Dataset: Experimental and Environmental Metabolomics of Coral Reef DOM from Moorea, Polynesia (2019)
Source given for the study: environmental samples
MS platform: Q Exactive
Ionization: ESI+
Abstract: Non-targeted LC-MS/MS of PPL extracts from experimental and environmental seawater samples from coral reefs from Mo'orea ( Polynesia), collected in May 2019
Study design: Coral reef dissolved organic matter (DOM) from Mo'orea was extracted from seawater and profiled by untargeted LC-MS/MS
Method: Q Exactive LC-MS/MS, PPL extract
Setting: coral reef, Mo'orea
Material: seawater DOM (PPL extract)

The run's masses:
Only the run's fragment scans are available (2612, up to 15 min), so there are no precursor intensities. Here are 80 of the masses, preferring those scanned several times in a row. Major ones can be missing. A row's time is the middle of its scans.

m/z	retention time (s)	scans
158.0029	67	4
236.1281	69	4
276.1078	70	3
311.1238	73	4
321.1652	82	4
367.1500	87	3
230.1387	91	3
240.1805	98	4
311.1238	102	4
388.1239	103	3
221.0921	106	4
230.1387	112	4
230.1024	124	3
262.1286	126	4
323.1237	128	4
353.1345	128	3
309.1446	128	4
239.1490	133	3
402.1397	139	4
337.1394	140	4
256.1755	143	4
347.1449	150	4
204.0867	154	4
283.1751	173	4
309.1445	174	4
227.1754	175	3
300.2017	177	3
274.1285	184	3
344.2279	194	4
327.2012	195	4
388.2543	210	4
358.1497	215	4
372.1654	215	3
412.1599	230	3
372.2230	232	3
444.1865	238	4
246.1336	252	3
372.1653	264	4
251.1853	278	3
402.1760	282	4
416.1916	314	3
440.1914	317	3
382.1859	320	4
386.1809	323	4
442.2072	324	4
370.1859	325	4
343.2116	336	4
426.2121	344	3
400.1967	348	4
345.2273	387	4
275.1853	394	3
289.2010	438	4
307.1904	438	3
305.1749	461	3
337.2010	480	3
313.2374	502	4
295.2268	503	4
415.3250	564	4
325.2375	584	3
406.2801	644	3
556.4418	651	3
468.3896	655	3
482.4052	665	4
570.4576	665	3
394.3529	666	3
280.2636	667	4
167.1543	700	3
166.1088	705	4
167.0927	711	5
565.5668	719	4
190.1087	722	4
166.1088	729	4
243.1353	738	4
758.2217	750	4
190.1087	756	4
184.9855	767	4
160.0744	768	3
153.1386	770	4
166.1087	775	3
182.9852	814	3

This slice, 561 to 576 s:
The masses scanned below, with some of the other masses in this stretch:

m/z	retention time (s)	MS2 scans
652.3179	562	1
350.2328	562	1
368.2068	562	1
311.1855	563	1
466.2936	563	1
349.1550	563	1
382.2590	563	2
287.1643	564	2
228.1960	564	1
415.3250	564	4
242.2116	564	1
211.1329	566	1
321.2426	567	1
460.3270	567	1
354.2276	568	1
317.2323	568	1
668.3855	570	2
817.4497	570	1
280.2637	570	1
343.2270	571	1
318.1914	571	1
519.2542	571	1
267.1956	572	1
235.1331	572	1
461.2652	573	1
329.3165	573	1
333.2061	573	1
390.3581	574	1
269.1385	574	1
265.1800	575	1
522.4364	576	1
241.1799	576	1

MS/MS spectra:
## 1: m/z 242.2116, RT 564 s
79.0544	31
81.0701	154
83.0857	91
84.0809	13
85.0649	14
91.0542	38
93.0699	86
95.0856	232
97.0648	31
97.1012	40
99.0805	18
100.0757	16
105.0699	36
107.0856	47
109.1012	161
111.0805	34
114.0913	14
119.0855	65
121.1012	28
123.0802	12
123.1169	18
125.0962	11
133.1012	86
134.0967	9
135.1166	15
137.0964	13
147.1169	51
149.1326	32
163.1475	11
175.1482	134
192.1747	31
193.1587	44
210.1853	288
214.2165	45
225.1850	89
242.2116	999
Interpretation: Ion formula C14H28NO2+; adduct and structure open. (p = 1.00).
Fragment ions: m/z 242.2116 precursor; m/z 225.1850 C14H25O2+; m/z 214.2165 C13H28NO+; m/z 210.1853 C13H24NO+; m/z 193.1587 C13H21O+; m/z 192.1747 C13H22N+; m/z 175.1482 C13H19+; m/z 149.1326 C11H17+; m/z 147.1169 C11H15+; m/z 133.1012 C10H13+; m/z 123.1169 C9H15+; m/z 123.0802 C8H11O+; m/z 121.1012 C9H13+; m/z 119.0855 C9H11+; m/z 114.0913 C6H12NO+; m/z 111.0805 C7H11O+; m/z 109.1012 C8H13+; m/z 107.0856 C8H11+; m/z 105.0699 C8H9+; m/z 100.0757 C5H10NO+; m/z 99.0805 C6H11O+; m/z 97.1012 C7H13+; m/z 97.0648 C6H9O+; m/z 95.0856 C7H11+; m/z 93.0699 C7H9+; m/z 91.0542 C7H7+; m/z 85.0649 C5H9O+; m/z 84.0809 C5H10N+; m/z 83.0857 C6H11+; m/z 81.0701 C6H9+; m/z 79.0544 C6H7+

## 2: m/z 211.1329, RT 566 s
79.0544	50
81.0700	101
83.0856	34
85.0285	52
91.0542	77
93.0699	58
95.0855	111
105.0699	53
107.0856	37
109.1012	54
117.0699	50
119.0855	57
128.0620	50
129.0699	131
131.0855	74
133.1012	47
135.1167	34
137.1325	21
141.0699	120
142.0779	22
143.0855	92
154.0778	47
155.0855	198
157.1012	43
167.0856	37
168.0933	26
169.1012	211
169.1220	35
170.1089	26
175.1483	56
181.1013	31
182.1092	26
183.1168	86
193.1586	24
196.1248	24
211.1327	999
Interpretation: Tentative composition C12H19O3+. (p = 0.76).
Fragment ions: m/z 211.1327 precursor; m/z 169.1220 C10H17O2+; m/z 157.1012 C12H13+; m/z 143.0855 C11H11+; m/z 142.0779 C11H10+•; m/z 141.0699 C11H9+; m/z 137.1325 C10H17+; m/z 135.1167 C10H15+; m/z 133.1012 C10H13+; m/z 131.0855 C10H11+; m/z 129.0699 C10H9+; m/z 128.0620 C10H8+•; m/z 119.0855 C9H11+; m/z 117.0699 C9H9+; m/z 109.1012 C8H13+; m/z 107.0856 C8H11+; m/z 105.0699 C8H9+; m/z 95.0855 C7H11+; m/z 93.0699 C7H9+; m/z 91.0542 C7H7+; m/z 85.0285 C4H5O2+; m/z 83.0856 C6H11+; m/z 81.0700 C6H9+; m/z 79.0544 C6H7+

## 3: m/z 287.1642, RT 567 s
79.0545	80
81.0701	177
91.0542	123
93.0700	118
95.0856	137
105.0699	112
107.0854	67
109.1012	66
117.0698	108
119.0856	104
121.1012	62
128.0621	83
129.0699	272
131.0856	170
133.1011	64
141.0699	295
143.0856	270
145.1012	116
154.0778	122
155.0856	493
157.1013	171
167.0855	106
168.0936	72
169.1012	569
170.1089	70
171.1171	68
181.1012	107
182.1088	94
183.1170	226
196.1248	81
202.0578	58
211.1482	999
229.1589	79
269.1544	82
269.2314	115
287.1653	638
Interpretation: Ion formula C18H23O3+; adduct and structure open. (p = 0.99).
Fragment ions: m/z 287.1653 precursor; m/z 269.1544 C18H21O2+; m/z 229.1589 C16H21O+; m/z 211.1482 C16H19+; m/z 183.1170 C14H15+; m/z 181.1012 C14H13+; m/z 171.1171 C13H15+; m/z 169.1012 C13H13+; m/z 167.0855 C13H11+; m/z 157.1013 C12H13+; m/z 155.0856 C12H11+; m/z 154.0778 C12H10+•; m/z 145.1012 C11H13+; m/z 143.0856 C11H11+; m/z 141.0699 C11H9+; m/z 133.1011 C10H13+; m/z 131.0856 C10H11+; m/z 129.0699 C10H9+; m/z 121.1012 C9H13+; m/z 119.0856 C9H11+; m/z 117.0698 C9H9+; m/z 109.1012 C8H13+; m/z 107.0854 C8H11+; m/z 105.0699 C8H9+; m/z 95.0856 C7H11+; m/z 93.0700 C7H9+; m/z 91.0542 C7H7+; m/z 81.0701 C6H9+; m/z 79.0545 C6H7+

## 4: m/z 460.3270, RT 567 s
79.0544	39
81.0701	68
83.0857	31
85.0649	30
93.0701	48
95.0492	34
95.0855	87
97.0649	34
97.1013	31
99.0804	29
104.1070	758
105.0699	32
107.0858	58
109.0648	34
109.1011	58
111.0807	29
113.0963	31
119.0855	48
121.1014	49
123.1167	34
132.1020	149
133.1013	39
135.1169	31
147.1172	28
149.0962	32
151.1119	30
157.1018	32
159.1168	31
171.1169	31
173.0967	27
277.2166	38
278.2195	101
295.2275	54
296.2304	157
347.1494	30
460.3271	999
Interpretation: Tentative composition C24H46NO7+. (p = 0.77).
Fragment ions: m/z 460.3271 precursor; m/z 295.2275 C18H31O3+; m/z 171.1169 C13H15+; m/z 159.1168 C12H15+; m/z 157.1018 C12H13+; m/z 149.0962 C10H13O+; m/z 135.1169 C10H15+; m/z 133.1013 C10H13+; m/z 132.1020 C6H14NO2+; m/z 123.1167 C9H15+; m/z 121.1014 C9H13+; m/z 119.0855 C9H11+; m/z 113.0963 C7H13O+; m/z 109.1011 C8H13+; m/z 109.0648 C7H9O+; m/z 107.0858 C8H11+; m/z 105.0699 C8H9+; m/z 104.1070 C5H14NO+; m/z 97.1013 C7H13+; m/z 97.0649 C6H9O+; m/z 95.0855 C7H11+; m/z 95.0492 C6H7O+; m/z 93.0701 C7H9+; m/z 83.0857 C6H11+; m/z 81.0701 C6H9+; m/z 79.0544 C6H7+

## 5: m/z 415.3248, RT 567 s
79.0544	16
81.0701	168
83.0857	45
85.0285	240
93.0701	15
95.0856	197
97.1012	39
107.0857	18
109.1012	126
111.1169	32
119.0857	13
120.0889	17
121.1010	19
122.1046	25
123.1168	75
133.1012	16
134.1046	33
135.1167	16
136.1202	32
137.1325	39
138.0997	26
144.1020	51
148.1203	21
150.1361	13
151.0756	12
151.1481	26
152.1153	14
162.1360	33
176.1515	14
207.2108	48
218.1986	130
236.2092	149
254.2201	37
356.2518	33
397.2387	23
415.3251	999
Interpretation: Mass differences fit C3H9N to 356.2518. Fragments with one fitting formula: 151.1481 C11H19+, 151.0756 C9H11O2+, 144.1020 C7H14NO2+, 137.1325 C10H17+, 135.1167 C10H15+, 133.1012 C10H13+, 123.1168 C9H15+, 121.1010 C9H13+, 119.0857 C9H11+, 111.1169 C8H15+, 109.1012 C8H13+, 107.0857 C8H11+, 97.1012 C7H13+, 95.0856 C7H11+, 93.0701 C7H9+, 85.0285 C4H5O2+, 83.0857 C6H11+, 81.0701 C6H9+, 79.0544 C6H7+. No confident formula. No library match.

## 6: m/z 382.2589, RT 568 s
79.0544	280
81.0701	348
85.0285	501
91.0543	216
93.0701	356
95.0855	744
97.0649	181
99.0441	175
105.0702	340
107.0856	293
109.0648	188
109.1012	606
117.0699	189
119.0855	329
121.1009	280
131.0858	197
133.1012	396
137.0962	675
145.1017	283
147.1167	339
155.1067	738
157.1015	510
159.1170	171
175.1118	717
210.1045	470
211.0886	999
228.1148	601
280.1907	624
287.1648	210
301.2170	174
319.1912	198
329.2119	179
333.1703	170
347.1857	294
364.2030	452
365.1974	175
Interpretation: Tentative composition C21H36NO5+. (p = 0.84).
Fragment ions: m/z 329.2119 C21H29O3+; m/z 319.1912 C19H27O4+; m/z 301.2170 C20H29O2+; m/z 287.1648 C18H23O3+; m/z 280.1907 C16H26NO3+; m/z 210.1045 C15H14O+•; m/z 175.1118 C12H15O+; m/z 159.1170 C12H15+; m/z 157.1015 C12H13+; m/z 155.1067 C9H15O2+; m/z 147.1167 C11H15+; m/z 145.1017 C11H13+; m/z 137.0962 C9H13O+; m/z 133.1012 C10H13+; m/z 131.0858 C10H11+; m/z 121.1009 C9H13+; m/z 119.0855 C9H11+; m/z 117.0699 C9H9+; m/z 109.1012 C8H13+; m/z 109.0648 C7H9O+; m/z 107.0856 C8H11+; m/z 105.0702 C8H9+; m/z 99.0441 C5H7O2+; m/z 97.0649 C6H9O+; m/z 95.0855 C7H11+; m/z 93.0701 C7H9+; m/z 91.0543 C7H7+; m/z 85.0285 C4H5O2+; m/z 81.0701 C6H9+; m/z 79.0544 C6H7+

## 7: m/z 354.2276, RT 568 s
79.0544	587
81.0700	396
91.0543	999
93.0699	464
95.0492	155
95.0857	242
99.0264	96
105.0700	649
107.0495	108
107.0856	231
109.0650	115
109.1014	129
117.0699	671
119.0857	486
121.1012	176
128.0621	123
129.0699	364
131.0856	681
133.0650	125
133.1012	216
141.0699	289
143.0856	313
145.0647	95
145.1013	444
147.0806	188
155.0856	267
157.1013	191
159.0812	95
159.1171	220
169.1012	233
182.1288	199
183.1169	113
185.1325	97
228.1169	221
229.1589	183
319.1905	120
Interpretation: Ion C19H32NO5+, likely [M+NH4]+ of C19H28O5; structure open. (p = 0.97).
Fragment ions: m/z 319.1905 C19H27O4+; m/z 229.1589 C16H21O+; m/z 185.1325 C14H17+; m/z 183.1169 C14H15+; m/z 169.1012 C13H13+; m/z 159.1171 C12H15+; m/z 159.0812 C11H11O+; m/z 157.1013 C12H13+; m/z 155.0856 C12H11+; m/z 147.0806 C10H11O+; m/z 145.1013 C11H13+; m/z 145.0647 C10H9O+; m/z 143.0856 C11H11+; m/z 141.0699 C11H9+; m/z 133.1012 C10H13+; m/z 133.0650 C9H9O+; m/z 131.0856 C10H11+; m/z 129.0699 C10H9+; m/z 128.0621 C10H8+•; m/z 121.1012 C9H13+; m/z 119.0857 C9H11+; m/z 117.0699 C9H9+; m/z 109.1014 C8H13+; m/z 109.0650 C7H9O+; m/z 107.0856 C8H11+; m/z 107.0495 C7H7O+; m/z 105.0700 C8H9+; m/z 95.0857 C7H11+; m/z 95.0492 C6H7O+; m/z 93.0699 C7H9+; m/z 91.0543 C7H7+; m/z 81.0700 C6H9+; m/z 79.0544 C6H7+

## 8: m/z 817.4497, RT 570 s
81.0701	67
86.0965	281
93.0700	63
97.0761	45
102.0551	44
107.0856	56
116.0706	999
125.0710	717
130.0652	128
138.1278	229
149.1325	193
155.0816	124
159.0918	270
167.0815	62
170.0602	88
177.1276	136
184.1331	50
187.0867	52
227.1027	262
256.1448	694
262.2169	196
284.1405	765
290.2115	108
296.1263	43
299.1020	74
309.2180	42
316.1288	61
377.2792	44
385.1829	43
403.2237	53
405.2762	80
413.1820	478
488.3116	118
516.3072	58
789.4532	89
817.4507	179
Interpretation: Fragments with one fitting formula: 167.0815 C8H11N2O2+, 159.0918 C10H11N2+, 155.0816 C7H11N2O2+, 149.1325 C11H17+, 138.1278 C9H16N+, 130.0652 C9H8N+, 125.0710 C6H9N2O+, 116.0706 C5H10NO2+, 107.0856 C8H11+, 93.0700 C7H9+, 86.0965 C5H12N+, 81.0701 C6H9+. Possible markers: 159.0918 (tryptophan immonium), 86.0965 (leucine or isoleucine immonium). No confident formula. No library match.

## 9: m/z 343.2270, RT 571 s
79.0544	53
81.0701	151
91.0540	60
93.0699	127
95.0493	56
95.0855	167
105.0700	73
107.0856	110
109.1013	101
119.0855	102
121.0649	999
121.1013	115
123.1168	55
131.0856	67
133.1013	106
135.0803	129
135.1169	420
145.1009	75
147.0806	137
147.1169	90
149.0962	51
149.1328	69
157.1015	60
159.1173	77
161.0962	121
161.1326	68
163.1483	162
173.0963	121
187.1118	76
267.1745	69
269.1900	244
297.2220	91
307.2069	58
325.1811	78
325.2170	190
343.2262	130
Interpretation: Ion C22H31O3+, likely [M+H]+ of C22H30O3; structure open. (p = 0.95). Likely class: Steroids and steroid derivatives.
Fragment ions: m/z 343.2262 precursor; m/z 325.2170 C22H29O2+; m/z 297.2220 C21H29O+; m/z 269.1900 C19H25O+; m/z 267.1745 C19H23O+; m/z 187.1118 C13H15O+; m/z 173.0963 C12H13O+; m/z 163.1483 C12H19+; m/z 161.1326 C12H17+; m/z 161.0962 C11H13O+; m/z 159.1173 C12H15+; m/z 157.1015 C12H13+; m/z 149.1328 C11H17+; m/z 149.0962 C10H13O+; m/z 147.1169 C11H15+; m/z 147.0806 C10H11O+; m/z 145.1009 C11H13+; m/z 135.1169 C10H15+; m/z 135.0803 C9H11O+; m/z 133.1013 C10H13+; m/z 131.0856 C10H11+; m/z 123.1168 C9H15+; m/z 121.1013 C9H13+; m/z 121.0649 C8H9O+; m/z 119.0855 C9H11+; m/z 109.1013 C8H13+; m/z 107.0856 C8H11+; m/z 105.0700 C8H9+; m/z 95.0855 C7H11+; m/z 95.0493 C6H7O+; m/z 93.0699 C7H9+; m/z 91.0540 C7H7+; m/z 81.0701 C6H9+; m/z 79.0544 C6H7+
Structure candidates for C22H30O3 [M+H]+, most likely first: 0.34 3-oxo-23,24-bisnorchola-1,4-dien-22-oate, CC(C(=O)O)C1CCC2C3CCC4=CC(=O)C=CC4(C)C3CCC12C; 0.66 something else

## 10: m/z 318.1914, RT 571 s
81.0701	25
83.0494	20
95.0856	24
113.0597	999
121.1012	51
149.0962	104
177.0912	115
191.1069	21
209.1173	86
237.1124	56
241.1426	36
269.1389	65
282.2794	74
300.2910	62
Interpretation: Ion formula C15H28NO6+; adduct and structure open. This scan alone may not settle the call. (p = 0.92).
Fragment ions: m/z 269.1389 C14H21O5+; m/z 237.1124 C13H17O4+; m/z 209.1173 C12H17O3+; m/z 149.0962 C10H13O+; m/z 121.1012 C9H13+; m/z 113.0597 C6H9O2+

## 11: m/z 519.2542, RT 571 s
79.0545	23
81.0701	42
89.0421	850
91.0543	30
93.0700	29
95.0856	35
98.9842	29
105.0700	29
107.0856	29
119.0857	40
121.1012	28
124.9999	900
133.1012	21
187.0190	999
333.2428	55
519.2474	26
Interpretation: Tentative composition C25H44O7PS+. (p = 0.58).
Fragment ions: m/z 333.2428 C21H33O3+; m/z 187.0190 C4H12O4PS+; m/z 124.9999 C2H6O4P+; m/z 119.0857 C9H11+; m/z 89.0421 C4H9S+; m/z 81.0701 C6H9+

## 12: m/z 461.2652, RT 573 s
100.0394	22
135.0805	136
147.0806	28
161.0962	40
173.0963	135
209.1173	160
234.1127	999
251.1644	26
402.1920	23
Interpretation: Ion C25H37N2O6+, likely [M+NH4]+ of C25H33NO6; structure open. (p = 0.93).
Fragment ions: m/z 234.1127 C13H16NO3+; m/z 209.1173 C12H17O3+; m/z 173.0963 C12H13O+; m/z 135.0805 C9H11O+
Structure candidates for C25H33NO6 [M+NH4]+, most likely first: 0.20 CC(C)OCC(O)COc1ccc(C(C)(C)c2ccc(OCC3CNC(=O)O3)cc2)cc1 (in silico); 0.80 something else

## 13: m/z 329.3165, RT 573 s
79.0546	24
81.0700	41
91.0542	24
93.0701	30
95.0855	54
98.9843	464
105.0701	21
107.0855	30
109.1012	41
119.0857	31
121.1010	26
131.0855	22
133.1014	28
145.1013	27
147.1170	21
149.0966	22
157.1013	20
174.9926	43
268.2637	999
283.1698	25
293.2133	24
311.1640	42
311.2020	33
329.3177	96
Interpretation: [M+H]+ of C19H40N2O2; a weak lead is N,N-dimethyl-3-(tetradecanoylamino)propan-1-amine oxide, CCCCCCCCCCCCCC(=O)NCCC[N+](C)(C)[O-] or something close to it. (p = 0.69).
Fragment ions: m/z 329.3177 precursor; m/z 268.2637 C17H34NO+; m/z 109.1012 C8H13+; m/z 95.0855 C7H11+; m/z 81.0700 C6H9+

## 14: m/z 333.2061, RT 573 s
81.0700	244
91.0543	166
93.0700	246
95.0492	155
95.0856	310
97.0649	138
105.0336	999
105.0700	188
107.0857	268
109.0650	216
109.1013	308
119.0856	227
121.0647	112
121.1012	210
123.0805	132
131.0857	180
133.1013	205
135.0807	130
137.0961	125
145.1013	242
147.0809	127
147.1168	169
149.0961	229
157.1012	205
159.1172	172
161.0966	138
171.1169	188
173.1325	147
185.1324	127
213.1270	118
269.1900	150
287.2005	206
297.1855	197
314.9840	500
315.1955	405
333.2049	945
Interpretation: Ion C20H29O4+, likely [M+H]+ of C20H28O4; structure open. (p = 0.84).
Fragment ions: m/z 333.2049 precursor; m/z 315.1955 C20H27O3+; m/z 297.1855 C20H25O2+; m/z 287.2005 C19H27O2+; m/z 269.1900 C19H25O+; m/z 213.1270 C15H17O+; m/z 185.1324 C14H17+; m/z 173.1325 C13H17+; m/z 171.1169 C13H15+; m/z 161.0966 C11H13O+; m/z 159.1172 C12H15+; m/z 157.1012 C12H13+; m/z 149.0961 C10H13O+; m/z 147.1168 C11H15+; m/z 147.0809 C10H11O+; m/z 145.1013 C11H13+; m/z 137.0961 C9H13O+; m/z 135.0807 C9H11O+; m/z 133.1013 C10H13+; m/z 131.0857 C10H11+; m/z 123.0805 C8H11O+; m/z 121.1012 C9H13+; m/z 121.0647 C8H9O+; m/z 119.0856 C9H11+; m/z 109.1013 C8H13+; m/z 109.0650 C7H9O+; m/z 107.0857 C8H11+; m/z 105.0700 C8H9+; m/z 105.0336 C7H5O+; m/z 97.0649 C6H9O+; m/z 95.0856 C7H11+; m/z 95.0492 C6H7O+; m/z 93.0700 C7H9+; m/z 91.0543 C7H7+; m/z 81.0700 C6H9+

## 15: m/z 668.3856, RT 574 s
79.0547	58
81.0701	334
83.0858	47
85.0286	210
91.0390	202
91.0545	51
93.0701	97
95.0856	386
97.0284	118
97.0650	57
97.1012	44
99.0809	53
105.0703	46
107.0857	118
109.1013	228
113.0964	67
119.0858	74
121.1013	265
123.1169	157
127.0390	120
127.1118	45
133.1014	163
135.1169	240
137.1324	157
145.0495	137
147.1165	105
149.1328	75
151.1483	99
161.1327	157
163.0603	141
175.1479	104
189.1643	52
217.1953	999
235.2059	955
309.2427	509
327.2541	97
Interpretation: Tentative composition C31H58NO14+.
Fragment ions: m/z 327.2541 C19H35O4+; m/z 309.2427 C19H33O3+; m/z 235.2059 C16H27O+; m/z 217.1953 C16H25+; m/z 189.1643 C14H21+; m/z 175.1479 C13H19+; m/z 163.0603 C6H11O5+; m/z 161.1327 C12H17+; m/z 151.1483 C11H19+; m/z 149.1328 C11H17+; m/z 147.1165 C11H15+; m/z 145.0495 C6H9O4+; m/z 137.1324 C10H17+; m/z 135.1169 C10H15+; m/z 133.1014 C10H13+; m/z 127.1118 C8H15O+; m/z 127.0390 C6H7O3+; m/z 123.1169 C9H15+; m/z 121.1013 C9H13+; m/z 119.0858 C9H11+; m/z 113.0964 C7H13O+; m/z 109.1013 C8H13+; m/z 107.0857 C8H11+; m/z 105.0703 C8H9+; m/z 99.0809 C6H11O+; m/z 97.1012 C7H13+; m/z 97.0650 C6H9O+; m/z 97.0284 C5H5O2+; m/z 95.0856 C7H11+; m/z 93.0701 C7H9+; m/z 91.0545 C7H7+; m/z 91.0390 C3H7O3+; m/z 85.0286 C4H5O2+; m/z 83.0858 C6H11+; m/z 81.0701 C6H9+; m/z 79.0547 C6H7+

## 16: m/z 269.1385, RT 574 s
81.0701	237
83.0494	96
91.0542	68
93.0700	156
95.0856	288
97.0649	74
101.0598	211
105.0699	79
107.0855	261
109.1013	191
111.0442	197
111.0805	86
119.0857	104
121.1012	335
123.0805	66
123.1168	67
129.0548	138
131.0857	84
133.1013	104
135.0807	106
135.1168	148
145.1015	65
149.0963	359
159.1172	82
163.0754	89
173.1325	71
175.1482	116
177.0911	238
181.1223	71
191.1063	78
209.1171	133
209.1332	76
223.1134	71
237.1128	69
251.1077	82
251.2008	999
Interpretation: Ion formula C14H21O5+; adduct and structure open. (p = 0.99).
Fragment ions: m/z 237.1128 C13H17O4+; m/z 209.1171 C12H17O3+; m/z 191.1063 C12H15O2+; m/z 181.1223 C11H17O2+; m/z 177.0911 C11H13O2+; m/z 173.1325 C13H17+; m/z 163.0754 C10H11O2+; m/z 159.1172 C12H15+; m/z 149.0963 C10H13O+; m/z 145.1015 C11H13+; m/z 135.1168 C10H15+; m/z 135.0807 C9H11O+; m/z 133.1013 C10H13+; m/z 131.0857 C10H11+; m/z 129.0548 C6H9O3+; m/z 123.1168 C9H15+; m/z 123.0805 C8H11O+; m/z 121.1012 C9H13+; m/z 119.0857 C9H11+; m/z 111.0805 C7H11O+; m/z 111.0442 C6H7O2+; m/z 109.1013 C8H13+; m/z 107.0855 C8H11+; m/z 105.0699 C8H9+; m/z 101.0598 C5H9O2+; m/z 97.0649 C6H9O+; m/z 95.0856 C7H11+; m/z 93.0700 C7H9+; m/z 91.0542 C7H7+; m/z 83.0494 C5H7O+; m/z 81.0701 C6H9+

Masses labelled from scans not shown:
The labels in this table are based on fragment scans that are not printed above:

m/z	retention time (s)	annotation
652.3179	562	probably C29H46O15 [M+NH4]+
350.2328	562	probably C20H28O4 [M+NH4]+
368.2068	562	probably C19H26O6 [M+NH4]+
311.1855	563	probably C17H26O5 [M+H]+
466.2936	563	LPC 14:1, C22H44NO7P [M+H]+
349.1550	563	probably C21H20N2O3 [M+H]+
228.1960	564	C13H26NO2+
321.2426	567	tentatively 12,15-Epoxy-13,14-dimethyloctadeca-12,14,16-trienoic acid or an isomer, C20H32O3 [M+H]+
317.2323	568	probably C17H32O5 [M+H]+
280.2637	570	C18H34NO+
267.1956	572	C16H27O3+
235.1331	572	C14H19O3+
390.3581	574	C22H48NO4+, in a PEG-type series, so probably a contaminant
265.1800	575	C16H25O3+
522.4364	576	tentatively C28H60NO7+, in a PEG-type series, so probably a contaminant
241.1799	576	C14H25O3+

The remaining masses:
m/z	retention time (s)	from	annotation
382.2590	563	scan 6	tentatively C21H36NO5+
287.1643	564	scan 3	C18H23O3+
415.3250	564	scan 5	unassigned
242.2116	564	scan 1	C14H28NO2+
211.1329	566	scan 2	tentatively C12H19O3+
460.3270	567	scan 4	tentatively C24H46NO7+
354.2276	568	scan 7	probably C19H28O5 [M+NH4]+
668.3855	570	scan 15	tentatively C31H58NO14+
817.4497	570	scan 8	unassigned
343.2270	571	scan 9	probably C22H30O3 [M+H]+
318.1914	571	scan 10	probably C15H28NO6+
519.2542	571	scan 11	tentatively C25H44O7PS+
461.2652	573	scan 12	probably C25H33NO6 [M+NH4]+
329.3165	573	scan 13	tentatively N,N-dimethyl-3-(tetradecanoylamino)propan-1-amine oxide or an isomer, C19H40N2O2 [M+H]+, usually a lab contaminant
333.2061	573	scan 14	probably C20H28O4 [M+H]+
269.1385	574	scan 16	C14H21O5+